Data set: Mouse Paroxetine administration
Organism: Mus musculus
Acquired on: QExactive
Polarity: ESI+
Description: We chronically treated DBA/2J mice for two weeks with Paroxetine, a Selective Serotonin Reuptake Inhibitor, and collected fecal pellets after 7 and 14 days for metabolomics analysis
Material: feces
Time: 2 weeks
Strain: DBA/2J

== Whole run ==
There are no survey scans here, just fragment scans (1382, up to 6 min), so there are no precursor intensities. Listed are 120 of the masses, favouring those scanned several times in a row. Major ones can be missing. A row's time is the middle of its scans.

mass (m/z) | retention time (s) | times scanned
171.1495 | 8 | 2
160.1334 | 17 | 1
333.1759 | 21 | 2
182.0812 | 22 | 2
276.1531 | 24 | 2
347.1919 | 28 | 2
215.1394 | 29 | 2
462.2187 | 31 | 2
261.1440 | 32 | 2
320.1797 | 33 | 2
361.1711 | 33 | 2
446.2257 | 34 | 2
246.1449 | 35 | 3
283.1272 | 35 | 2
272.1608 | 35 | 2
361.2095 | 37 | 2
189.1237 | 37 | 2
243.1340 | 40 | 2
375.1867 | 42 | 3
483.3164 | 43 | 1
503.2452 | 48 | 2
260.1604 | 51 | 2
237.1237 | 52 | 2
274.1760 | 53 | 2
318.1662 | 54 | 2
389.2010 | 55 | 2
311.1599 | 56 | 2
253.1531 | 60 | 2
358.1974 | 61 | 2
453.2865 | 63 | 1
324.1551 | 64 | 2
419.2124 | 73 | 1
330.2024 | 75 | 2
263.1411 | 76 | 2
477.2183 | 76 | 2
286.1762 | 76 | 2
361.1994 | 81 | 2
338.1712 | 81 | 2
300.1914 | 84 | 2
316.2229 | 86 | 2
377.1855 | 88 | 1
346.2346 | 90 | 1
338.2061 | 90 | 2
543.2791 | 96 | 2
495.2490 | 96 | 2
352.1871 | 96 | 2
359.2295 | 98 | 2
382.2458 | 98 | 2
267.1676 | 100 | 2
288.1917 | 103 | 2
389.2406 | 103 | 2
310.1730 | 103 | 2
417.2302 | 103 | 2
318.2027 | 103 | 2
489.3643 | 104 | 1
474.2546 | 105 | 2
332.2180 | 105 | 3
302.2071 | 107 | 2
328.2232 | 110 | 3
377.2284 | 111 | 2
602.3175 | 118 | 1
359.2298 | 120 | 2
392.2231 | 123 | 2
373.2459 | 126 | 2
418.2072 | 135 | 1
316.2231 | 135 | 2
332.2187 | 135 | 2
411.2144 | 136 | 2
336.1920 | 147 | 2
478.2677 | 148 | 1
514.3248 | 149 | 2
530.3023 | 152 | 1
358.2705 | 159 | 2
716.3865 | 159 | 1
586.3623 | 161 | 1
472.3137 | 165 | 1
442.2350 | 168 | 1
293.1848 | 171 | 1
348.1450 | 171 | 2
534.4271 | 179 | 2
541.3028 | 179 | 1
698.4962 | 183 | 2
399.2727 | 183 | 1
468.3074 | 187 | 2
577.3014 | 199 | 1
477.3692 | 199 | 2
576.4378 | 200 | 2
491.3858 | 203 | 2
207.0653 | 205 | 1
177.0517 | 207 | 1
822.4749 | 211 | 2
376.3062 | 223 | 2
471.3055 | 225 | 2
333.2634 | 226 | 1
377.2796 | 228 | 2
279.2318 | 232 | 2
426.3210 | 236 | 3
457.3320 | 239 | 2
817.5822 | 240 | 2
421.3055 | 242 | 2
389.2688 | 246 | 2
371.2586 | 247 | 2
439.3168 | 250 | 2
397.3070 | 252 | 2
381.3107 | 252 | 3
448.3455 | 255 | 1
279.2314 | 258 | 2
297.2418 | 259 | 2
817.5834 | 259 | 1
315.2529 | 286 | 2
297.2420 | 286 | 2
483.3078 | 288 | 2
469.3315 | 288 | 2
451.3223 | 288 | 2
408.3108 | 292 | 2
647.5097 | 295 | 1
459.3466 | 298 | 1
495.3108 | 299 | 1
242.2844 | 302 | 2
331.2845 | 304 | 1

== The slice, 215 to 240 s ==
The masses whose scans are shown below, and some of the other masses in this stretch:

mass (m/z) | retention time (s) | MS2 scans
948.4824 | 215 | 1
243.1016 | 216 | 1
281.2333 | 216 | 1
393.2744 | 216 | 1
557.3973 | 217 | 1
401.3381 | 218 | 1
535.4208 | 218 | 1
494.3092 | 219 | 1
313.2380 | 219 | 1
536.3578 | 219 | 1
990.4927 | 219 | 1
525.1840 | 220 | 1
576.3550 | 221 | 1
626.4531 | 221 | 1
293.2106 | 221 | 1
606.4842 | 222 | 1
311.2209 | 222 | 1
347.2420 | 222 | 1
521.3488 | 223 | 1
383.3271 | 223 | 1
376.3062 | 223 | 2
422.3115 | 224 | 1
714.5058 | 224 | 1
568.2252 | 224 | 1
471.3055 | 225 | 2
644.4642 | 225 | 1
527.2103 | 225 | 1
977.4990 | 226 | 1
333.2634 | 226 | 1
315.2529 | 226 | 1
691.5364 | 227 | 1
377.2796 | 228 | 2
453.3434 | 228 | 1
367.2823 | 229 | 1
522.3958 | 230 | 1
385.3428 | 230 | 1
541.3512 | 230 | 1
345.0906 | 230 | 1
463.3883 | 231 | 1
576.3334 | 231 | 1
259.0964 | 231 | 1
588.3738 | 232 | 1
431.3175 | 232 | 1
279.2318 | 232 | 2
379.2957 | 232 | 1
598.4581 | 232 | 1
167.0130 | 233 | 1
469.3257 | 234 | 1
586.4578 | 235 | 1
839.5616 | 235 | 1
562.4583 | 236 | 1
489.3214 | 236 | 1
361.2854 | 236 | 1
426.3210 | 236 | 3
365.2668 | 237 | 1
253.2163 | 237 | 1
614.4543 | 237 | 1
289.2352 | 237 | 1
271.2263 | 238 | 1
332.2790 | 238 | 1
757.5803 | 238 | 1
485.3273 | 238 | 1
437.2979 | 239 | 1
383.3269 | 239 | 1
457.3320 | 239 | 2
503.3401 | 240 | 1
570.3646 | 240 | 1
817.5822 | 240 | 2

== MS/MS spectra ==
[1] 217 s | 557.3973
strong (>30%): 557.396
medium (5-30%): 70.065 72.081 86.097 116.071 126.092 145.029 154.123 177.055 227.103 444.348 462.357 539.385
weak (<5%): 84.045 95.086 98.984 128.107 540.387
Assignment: Fragments with one fitting formula: 154.123 C9H16NO+, 128.107 C7H14NO+, 126.092 C7H12NO+, 116.071 C5H10NO2+, 95.086 C7H11+, 86.097 C5H12N+, 84.045 C4H6NO+, 72.081 C4H10N+, 70.065 C4H8N+. Commonly read as 86.097 (leucine or isoleucine immonium), 70.065 (proline immonium), though other structures fit. Candidate ion formulas, none certain: C33H53N2O5+ 0.28. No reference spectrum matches.

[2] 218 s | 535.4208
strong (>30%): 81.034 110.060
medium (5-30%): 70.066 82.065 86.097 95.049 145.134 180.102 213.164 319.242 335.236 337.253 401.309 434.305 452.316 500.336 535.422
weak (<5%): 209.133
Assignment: Fragments with one fitting formula: 145.134 C7H17N2O+, 110.060 C6H8NO+, 95.049 C6H7O+, 86.097 C5H12N+, 82.065 C5H8N+, 81.034 C5H5O+, 70.066 C4H8N+. Formula: undetermined. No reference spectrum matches.

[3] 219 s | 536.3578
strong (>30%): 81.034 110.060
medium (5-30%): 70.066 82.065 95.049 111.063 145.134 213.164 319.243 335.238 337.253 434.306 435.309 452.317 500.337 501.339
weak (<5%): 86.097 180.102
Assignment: Tentative composition C30H50NO7+. The call may need more than this one scan. Estimated probability 0.64.
Fragment ions:
- 70.066: C4H8N+
- 81.034: C5H5O+
- 82.065: C5H8N+
- 86.097: C5H12N+
- 95.049: C6H7O+
- 110.060: C6H8NO+
- 180.102: C10H14NO2+
- 213.164: C16H21+
- 434.306: C29H40NO2+
- 452.317: C29H42NO3+
- 500.337: C30H46NO5+ loss of 2 H2O

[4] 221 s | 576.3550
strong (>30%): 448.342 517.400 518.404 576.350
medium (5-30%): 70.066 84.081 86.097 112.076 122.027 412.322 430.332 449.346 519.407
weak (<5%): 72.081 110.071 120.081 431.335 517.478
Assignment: Fragments with one fitting formula: 112.076 C6H10NO+, 86.097 C5H12N+, 84.081 C5H10N+, 70.066 C4H8N+. Commonly read as 84.081 (lysine or pipecolate immonium), though other structures fit. Formula: undetermined. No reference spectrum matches.

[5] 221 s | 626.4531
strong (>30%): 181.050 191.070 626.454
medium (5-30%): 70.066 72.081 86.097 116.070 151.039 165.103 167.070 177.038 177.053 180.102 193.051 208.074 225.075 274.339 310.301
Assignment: Fragments with one fitting formula: 165.103 C9H13N2O+, 116.070 C5H10NO2+, 86.097 C5H12N+, 72.081 C4H10N+, 70.066 C4H8N+. Commonly read as 86.097 (leucine or isoleucine immonium), 70.066 (proline immonium), though other structures fit. Candidate ion formulas, none certain: C37H60N3O5+ 0.12. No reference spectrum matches.

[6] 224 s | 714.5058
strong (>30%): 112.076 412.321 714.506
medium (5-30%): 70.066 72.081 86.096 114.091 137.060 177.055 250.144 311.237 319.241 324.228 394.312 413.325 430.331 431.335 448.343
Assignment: Tentative composition C39H73NO8P+. The call may need more than this one scan. Estimated probability 0.64.
Fragment ions:
- 70.066: C4H8N+
- 72.081: C4H10N+
- 86.096: C5H12N+
- 112.076: C6H10NO+
- 114.091: C6H12NO+
- 137.060: C8H9O2+
- 177.055: C10H9O3+
- 250.144: C14H20NO3+
- 311.237: C22H31O+
- 324.228: C19H32O4+•
- 412.321: C20H47NO5P+
- 430.331: C27H44NO3+
- 448.343: C27H46NO4+
- 714.506: precursor

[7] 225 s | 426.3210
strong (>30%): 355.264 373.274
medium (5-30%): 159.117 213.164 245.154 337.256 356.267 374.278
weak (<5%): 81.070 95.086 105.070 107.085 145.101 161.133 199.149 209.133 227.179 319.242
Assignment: [M+NH4]+ of cholic acid (C24H40O5); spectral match. CC(CCC(=O)O)C1CCC2C3C(O)CC4CC(O)CCC4(C)C3CC(O)C12C. Class: Lipids and lipid-like molecules > Steroids and steroid derivatives.
Fragment ions:
- 81.070: C6H9+
- 95.086: C7H11+
- 105.070: C8H9+
- 107.085: C8H11+
- 145.101: C11H13+
- 159.117: C12H15+
- 161.133: C12H17+
- 199.149: C15H19+
- 209.133: C16H17+
- 213.164: C16H21+
- 227.179: C17H23+
- 355.264: C24H35O2+
- 373.274: C24H37O3+ loss of 2 H2O + NH3

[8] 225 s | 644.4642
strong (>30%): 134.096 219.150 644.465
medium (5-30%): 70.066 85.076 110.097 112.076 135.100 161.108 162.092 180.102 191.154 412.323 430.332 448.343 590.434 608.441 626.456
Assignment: Neutral losses: H2O to 626.456, 2 H2O to 608.441, 3 H2O to 590.434. Candidate ion formulas, none certain: C37H62N3O6+ 0.60. The first would be C37H61N3O6 as [M+H]+. Assuming C37H62N3O6+: fragments: 626.456 C37H60N3O5+, 608.441 C37H58N3O4+, 590.434 C37H56N3O3+, 448.343 C27H46NO4+, 430.332 C27H44NO3+, 412.323 C27H42NO2+, 219.150 C13H19N2O+, 191.154 C12H19N2+, 180.102 C10H14NO2+, 162.092 C10H12NO+, 161.108 C10H13N2+, 134.096 C9H12N+, 112.076 C6H10NO+, 110.097 C7H12N+, 85.076 C4H9N2+, 70.066 C4H8N+. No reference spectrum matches.

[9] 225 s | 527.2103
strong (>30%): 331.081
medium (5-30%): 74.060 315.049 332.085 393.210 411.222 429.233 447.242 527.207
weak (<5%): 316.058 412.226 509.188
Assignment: Neutral losses: H3PO4 to 429.233. Fragments with one fitting formula: 74.060 C3H8NO+. Formula: undetermined. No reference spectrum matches.

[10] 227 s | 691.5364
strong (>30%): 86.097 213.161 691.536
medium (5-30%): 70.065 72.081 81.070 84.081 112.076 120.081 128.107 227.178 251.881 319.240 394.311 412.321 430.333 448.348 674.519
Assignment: Fragments with one fitting formula: 128.107 C7H14NO+, 112.076 C6H10NO+, 86.097 C5H12N+, 84.081 C5H10N+, 81.070 C6H9+, 72.081 C4H10N+, 70.065 C4H8N+. Commonly read as 86.097 (leucine or isoleucine immonium), 84.081 (lysine or pipecolate immonium), 70.065 (proline immonium), though other structures fit. Formula: undetermined. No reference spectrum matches.

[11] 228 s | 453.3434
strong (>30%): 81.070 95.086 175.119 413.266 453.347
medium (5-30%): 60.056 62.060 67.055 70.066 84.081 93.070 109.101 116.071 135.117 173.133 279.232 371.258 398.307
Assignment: Fragments with one fitting formula: 173.133 C13H17+, 135.117 C10H15+, 116.071 C5H10NO2+, 109.101 C8H13+, 95.086 C7H11+, 93.070 C7H9+, 84.081 C5H10N+, 81.070 C6H9+, 70.066 C4H8N+, 67.055 C5H7+, 62.060 C2H8NO+. Commonly read as 70.066 (proline immonium), though other structures fit. Formula: undetermined. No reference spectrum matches.

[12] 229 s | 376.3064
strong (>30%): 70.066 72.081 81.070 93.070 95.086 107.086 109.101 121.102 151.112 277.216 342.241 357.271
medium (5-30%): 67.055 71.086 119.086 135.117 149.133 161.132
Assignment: Tentative composition C20H42NO5+. Estimated probability 0.69.
Fragment ions:
- 67.055: C5H7+
- 71.086: C5H11+
- 81.070: C6H9+
- 93.070: C7H9+
- 95.086: C7H11+
- 107.086: C8H11+
- 109.101: C8H13+
- 119.086: C9H11+
- 121.102: C9H13+
- 135.117: C10H15+
- 149.133: C11H17+
- 151.112: C10H15O+
- 161.132: C12H17+
- 277.216: C18H29O2+

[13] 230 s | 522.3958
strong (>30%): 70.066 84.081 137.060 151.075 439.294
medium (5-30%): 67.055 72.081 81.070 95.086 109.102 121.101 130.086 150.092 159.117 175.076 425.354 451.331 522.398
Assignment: Fragments with one fitting formula: 159.117 C12H15+, 150.092 C9H12NO+, 130.086 C6H12NO2+, 121.101 C9H13+, 109.102 C8H13+, 95.086 C7H11+, 84.081 C5H10N+, 81.070 C6H9+, 72.081 C4H10N+, 70.066 C4H8N+, 67.055 C5H7+. Commonly read as 84.081 (lysine or pipecolate immonium), 70.066 (proline immonium), though other structures fit. Formula: undetermined. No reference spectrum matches.

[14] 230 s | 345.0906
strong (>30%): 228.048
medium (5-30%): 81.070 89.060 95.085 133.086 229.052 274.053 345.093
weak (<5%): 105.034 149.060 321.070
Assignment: Tentative composition C17H17N2O4S+. A better scan would help confirm this. Estimated probability 0.72.
Fragment ions:
- 81.070: C6H9+
- 95.085: C7H11+
- 228.048: C13H10NOS+
- 274.053: C14H12NO3S+ loss of C3H5NO
- 345.093: precursor

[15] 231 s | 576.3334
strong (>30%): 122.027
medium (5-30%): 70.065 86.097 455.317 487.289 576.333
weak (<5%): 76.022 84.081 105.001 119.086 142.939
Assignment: Fragments with one fitting formula: 86.097 C5H12N+, 70.065 C4H8N+. Candidate ion formulas, none certain: C30H51NNaO6S+ 0.09. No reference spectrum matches.

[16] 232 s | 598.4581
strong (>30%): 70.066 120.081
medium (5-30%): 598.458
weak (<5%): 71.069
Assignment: Tentative composition C36H60N3O4+. Estimated probability 0.51.
Fragment ions:
- 70.066: C4H8N+
- 598.458: precursor

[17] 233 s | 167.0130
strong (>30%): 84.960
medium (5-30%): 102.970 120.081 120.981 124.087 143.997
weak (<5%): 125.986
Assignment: Reads as calcium adduct ion (CaC5H7N2O2+). Estimated probability 0.86.

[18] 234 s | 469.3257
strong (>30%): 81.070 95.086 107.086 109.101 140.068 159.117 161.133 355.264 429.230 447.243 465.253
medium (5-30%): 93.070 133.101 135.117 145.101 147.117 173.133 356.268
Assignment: Fragments with one fitting formula: 173.133 C13H17+, 161.133 C12H17+, 159.117 C12H15+, 147.117 C11H15+, 145.101 C11H13+, 135.117 C10H15+, 133.101 C10H13+, 109.101 C8H13+, 107.086 C8H11+, 95.086 C7H11+, 93.070 C7H9+, 81.070 C6H9+. Formula: undetermined. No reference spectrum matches.

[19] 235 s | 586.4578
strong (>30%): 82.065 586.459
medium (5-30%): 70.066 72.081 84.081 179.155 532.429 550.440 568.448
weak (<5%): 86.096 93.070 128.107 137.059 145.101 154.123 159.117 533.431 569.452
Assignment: C35H60N3O4+; most likely C35H59N3O4 as [M+H]+. No structure assigned. Estimated probability 0.73.
Fragment ions:
- 70.066: C4H8N+
- 72.081: C4H10N+
- 82.065: C5H8N+
- 84.081: C5H10N+
- 86.096: C5H12N+
- 93.070: C7H9+
- 128.107: C7H14NO+
- 137.059: C8H9O2+
- 145.101: C11H13+
- 154.123: C9H16NO+
- 159.117: C12H15+
- 179.155: C11H19N2+
- 532.429: C35H54N3O+ loss of 3 H2O
- 550.440: C35H56N3O2+ loss of 2 H2O
- 568.448: C35H58N3O3+ loss of H2O
- 586.459: precursor

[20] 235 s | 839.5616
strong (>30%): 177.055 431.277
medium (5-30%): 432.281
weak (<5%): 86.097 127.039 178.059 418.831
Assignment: Comes out with scan 7, and the two masses fit one molecule, C24H40O5, as [M+NH4]+ there and [2M+Na]+ here. So this ion is probably C48H80NaO10+.
Fragment ions:
- 177.055: C10H9O3+
- 431.277: C24H40NaO5+

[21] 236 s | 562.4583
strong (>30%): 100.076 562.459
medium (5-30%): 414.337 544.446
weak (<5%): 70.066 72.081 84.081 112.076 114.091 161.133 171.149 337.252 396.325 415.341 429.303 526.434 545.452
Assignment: Tentative: N-acetyl-spermidine-CDCA (C33H59N3O4, [M+H]+), CC(=O)NCCCCNCCCNC(=O)CCC(C)C1CCC2C3C(O)CC4CC(O)CCC4(C)C3CCC12C, or a close isomer.
Fragment ions:
- 72.081: C4H10N+
- 100.076: C5H10NO+
- 112.076: C6H10NO+
- 171.149: C9H19N2O+
- 414.337: C27H44NO2+
- 544.446: C33H58N3O3+ loss of H2O
- 562.459: precursor

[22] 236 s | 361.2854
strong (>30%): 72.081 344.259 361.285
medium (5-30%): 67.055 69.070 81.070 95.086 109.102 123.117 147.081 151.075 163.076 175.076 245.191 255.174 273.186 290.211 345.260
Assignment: The ion is C22H37N2O2+. Estimated probability 0.99.
Fragment ions:
- 67.055: C5H7+
- 69.070: C5H9+
- 72.081: C4H10N+
- 81.070: C6H9+
- 95.086: C7H11+
- 109.102: C8H13+
- 123.117: C9H15+
- 147.081: C10H11O+
- 151.075: C9H11O2+
- 163.076: C10H11O2+
- 175.076: C11H11O2+
- 245.191: C17H25O+
- 273.186: C18H25O2+ loss of C4H12N2
- 290.211: C18H28NO2+ loss of C4H9N
- 344.259: C22H34NO2+ loss of NH3
- 361.285: precursor

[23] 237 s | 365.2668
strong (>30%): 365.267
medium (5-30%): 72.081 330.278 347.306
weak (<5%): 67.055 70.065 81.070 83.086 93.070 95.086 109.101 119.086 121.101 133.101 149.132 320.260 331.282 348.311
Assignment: Fragments with one fitting formula: 149.132 C11H17+, 133.101 C10H13+, 121.101 C9H13+, 119.086 C9H11+, 109.101 C8H13+, 95.086 C7H11+, 93.070 C7H9+, 83.086 C6H11+, 81.070 C6H9+, 72.081 C4H10N+, 70.065 C4H8N+, 67.055 C5H7+. Commonly read as 70.065 (proline immonium), though other structures fit. Formula: undetermined. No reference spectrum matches.

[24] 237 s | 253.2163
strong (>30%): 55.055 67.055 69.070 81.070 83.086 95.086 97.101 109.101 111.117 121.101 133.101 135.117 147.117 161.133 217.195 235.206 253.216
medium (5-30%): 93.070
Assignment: The ion is C16H29O2+. Estimated probability 1.00. Class: Fatty Acyls.
Fragment ions:
- 55.055: C4H7+
- 67.055: C5H7+
- 69.070: C5H9+
- 81.070: C6H9+
- 83.086: C6H11+
- 93.070: C7H9+
- 95.086: C7H11+
- 97.101: C7H13+
- 109.101: C8H13+
- 111.117: C8H15+
- 121.101: C9H13+
- 133.101: C10H13+
- 135.117: C10H15+
- 217.195: C16H25+ loss of 2 H2O
- 235.206: C16H27O+ loss of H2O
- 253.216: precursor

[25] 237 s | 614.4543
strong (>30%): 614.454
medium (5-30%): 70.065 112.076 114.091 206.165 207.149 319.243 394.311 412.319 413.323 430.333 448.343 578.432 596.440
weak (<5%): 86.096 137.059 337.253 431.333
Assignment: Tentative composition C36H60N3O5+. Estimated probability 0.57.
Fragment ions:
- 70.065: C4H8N+
- 86.096: C5H12N+
- 112.076: C6H10NO+
- 114.091: C6H12NO+
- 137.059: C8H9O2+
- 206.165: C12H20N3+
- 207.149: C12H19N2O+
- 319.243: C24H31+
- 337.253: C24H33O+
- 394.311: C27H40NO+
- 430.333: C27H44NO3+
- 448.343: C27H46NO4+
- 578.432: C36H56N3O3+ loss of 2 H2O
- 596.440: C36H58N3O4+ loss of H2O
- 614.454: precursor

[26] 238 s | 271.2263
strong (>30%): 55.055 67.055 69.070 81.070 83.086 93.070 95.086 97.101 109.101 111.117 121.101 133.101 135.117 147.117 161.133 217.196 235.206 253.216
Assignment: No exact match. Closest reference: FA 16:1 ([M+H]+ 255.2319), shifted by +15.9949 (+O). Formula C16H30O3, [M+H]+. Likely change: an extra oxygen (hydroxylated or oxidized form). The scaffold is a hypothesis.
Fragment ions:
- 55.055: C4H7+
- 67.055: C5H7+
- 69.070: C5H9+
- 81.070: C6H9+
- 83.086: C6H11+
- 93.070: C7H9+
- 95.086: C7H11+
- 97.101: C7H13+
- 109.101: C8H13+
- 111.117: C8H15+
- 121.101: C9H13+
- 135.117: C10H15+
- 235.206: C16H27O+ loss of 2 H2O
- 253.216: C16H29O2+ loss of H2O

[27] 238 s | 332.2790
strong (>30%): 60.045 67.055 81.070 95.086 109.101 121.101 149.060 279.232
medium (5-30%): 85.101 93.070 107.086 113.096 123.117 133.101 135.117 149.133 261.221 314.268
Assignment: The ion is C18H38NO4+. Estimated probability 1.00.
Fragment ions:
- 67.055: C5H7+
- 81.070: C6H9+
- 85.101: C6H13+
- 93.070: C7H9+
- 95.086: C7H11+
- 107.086: C8H11+
- 109.101: C8H13+
- 113.096: C7H13O+
- 121.101: C9H13+
- 123.117: C9H15+
- 133.101: C10H13+
- 135.117: C10H15+
- 149.133: C11H17+
- 261.221: C18H29O+
- 279.232: C18H31O2+ loss of 2 H2O + NH3
- 314.268: C18H36NO3+ loss of H2O

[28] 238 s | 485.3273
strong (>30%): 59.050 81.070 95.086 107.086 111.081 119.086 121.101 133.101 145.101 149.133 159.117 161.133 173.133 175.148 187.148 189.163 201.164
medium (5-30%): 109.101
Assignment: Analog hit: Asiatic Acid | CC1CCC2(C(=O)O)CCC3(C)C(=CCC4C5(C)CC(O)C(O)C(C)(CO)C5CCC43C)C2C1C | [M+H-H2O]+ | delta +13.9793 | +O -H2. That gives C30H45O5+. Treat the relationship as a lead only.
Fragment ions:
- 81.070: C6H9+
- 95.086: C7H11+
- 107.086: C8H11+
- 109.101: C8H13+
- 119.086: C9H11+
- 121.101: C9H13+
- 133.101: C10H13+
- 145.101: C11H13+
- 149.133: C11H17+
- 159.117: C12H15+
- 161.133: C12H17+
- 173.133: C13H17+
- 175.148: C13H19+
- 187.148: C14H19+
- 189.163: C14H21+
- 201.164: C15H21+

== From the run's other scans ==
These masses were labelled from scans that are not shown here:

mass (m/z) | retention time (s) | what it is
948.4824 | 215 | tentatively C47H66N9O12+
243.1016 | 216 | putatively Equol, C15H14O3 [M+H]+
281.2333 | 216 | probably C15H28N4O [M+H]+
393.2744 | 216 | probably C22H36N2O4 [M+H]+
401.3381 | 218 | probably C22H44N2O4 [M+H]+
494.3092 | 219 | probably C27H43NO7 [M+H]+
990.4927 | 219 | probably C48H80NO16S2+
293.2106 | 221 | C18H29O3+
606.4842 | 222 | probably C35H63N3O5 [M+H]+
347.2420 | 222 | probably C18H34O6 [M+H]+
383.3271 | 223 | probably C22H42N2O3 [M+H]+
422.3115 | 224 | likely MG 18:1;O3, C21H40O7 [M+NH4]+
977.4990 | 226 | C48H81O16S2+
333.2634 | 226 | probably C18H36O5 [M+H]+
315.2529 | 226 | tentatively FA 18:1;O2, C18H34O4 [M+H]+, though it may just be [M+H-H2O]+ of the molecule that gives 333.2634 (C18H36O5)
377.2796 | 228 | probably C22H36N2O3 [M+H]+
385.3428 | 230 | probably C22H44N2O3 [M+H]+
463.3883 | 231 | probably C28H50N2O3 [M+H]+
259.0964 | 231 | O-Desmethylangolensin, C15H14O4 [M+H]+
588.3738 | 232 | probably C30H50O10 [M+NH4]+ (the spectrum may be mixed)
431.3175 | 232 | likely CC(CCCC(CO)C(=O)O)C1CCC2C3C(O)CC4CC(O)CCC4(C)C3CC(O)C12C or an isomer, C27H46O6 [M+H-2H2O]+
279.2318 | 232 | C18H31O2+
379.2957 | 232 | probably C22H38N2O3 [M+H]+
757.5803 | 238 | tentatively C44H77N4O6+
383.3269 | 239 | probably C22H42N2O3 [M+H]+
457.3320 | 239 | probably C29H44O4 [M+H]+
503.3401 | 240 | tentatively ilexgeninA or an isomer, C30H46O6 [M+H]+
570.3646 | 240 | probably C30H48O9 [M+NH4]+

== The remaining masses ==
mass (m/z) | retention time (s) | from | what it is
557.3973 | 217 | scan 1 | unknown
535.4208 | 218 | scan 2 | unknown
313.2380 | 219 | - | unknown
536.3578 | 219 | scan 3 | tentatively C30H50NO7+
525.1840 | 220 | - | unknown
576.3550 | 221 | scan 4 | unknown
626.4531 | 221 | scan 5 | unknown
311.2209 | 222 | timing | probably [M+H-2H2O]+ of the molecule that gives 347.2420 (C18H34O6)
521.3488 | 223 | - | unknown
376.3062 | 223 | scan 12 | tentatively C20H42NO5+
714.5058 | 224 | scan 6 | tentatively C39H73NO8P+
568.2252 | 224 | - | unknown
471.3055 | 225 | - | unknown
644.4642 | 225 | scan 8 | unknown
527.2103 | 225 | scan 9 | unknown
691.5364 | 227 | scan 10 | unknown
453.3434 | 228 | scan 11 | unknown
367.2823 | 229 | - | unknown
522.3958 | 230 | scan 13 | unknown
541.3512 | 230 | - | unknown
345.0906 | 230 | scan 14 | tentatively C17H17N2O4S+
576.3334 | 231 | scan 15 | unknown
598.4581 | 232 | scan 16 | tentatively C36H60N3O4+
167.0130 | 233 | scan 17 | probably a calcium adduct ion
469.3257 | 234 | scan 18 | unknown
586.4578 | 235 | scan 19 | probably C35H59N3O4 [M+H]+
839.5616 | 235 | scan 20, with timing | probably [2M+Na]+ of the molecule that gives 426.3210 (putatively cholic acid)
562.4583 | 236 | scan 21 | tentatively N-acetyl-spermidine-CDCA or an isomer, C33H59N3O4 [M+H]+
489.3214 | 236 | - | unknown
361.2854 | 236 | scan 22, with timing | probably [M+H-H2O]+ of the molecule that gives 379.2957 (C22H38N2O3)
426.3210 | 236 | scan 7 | putatively cholic acid, C24H40O5 [M+NH4]+
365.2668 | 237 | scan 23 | unknown
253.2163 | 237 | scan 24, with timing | probably [M+H-H2O]+ of the molecule that gives 271.2263 (C16H30O3)
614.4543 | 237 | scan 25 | tentatively C36H60N3O5+
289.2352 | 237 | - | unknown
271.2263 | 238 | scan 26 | probably C16H30O3 [M+H]+
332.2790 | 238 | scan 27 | C18H38NO4+
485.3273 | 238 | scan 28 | C30H45O5+
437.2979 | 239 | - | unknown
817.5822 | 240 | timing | probably [2M+H]+ of the molecule that gives 426.3210 (putatively cholic acid)

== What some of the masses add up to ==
- At 222 s, 2 masses probably come from one molecule, C18H34O6: 347.2420 [M+H]+ and 311.2209 [M+H-2H2O]+.
- At 232 s, 2 masses probably come from one molecule, C22H38N2O3: 379.2957 [M+H]+ and 361.2854 [M+H-H2O]+.
- At 236 s, 3 masses probably come from one molecule, putatively cholic acid (C24H40O5): 426.3210 [M+NH4]+, 817.5822 [2M+H]+ and 839.5616 [2M+Na]+.
- At 238 s, 2 masses probably come from one molecule, C16H30O3: 271.2263 [M+H]+ and 253.2163 [M+H-H2O]+.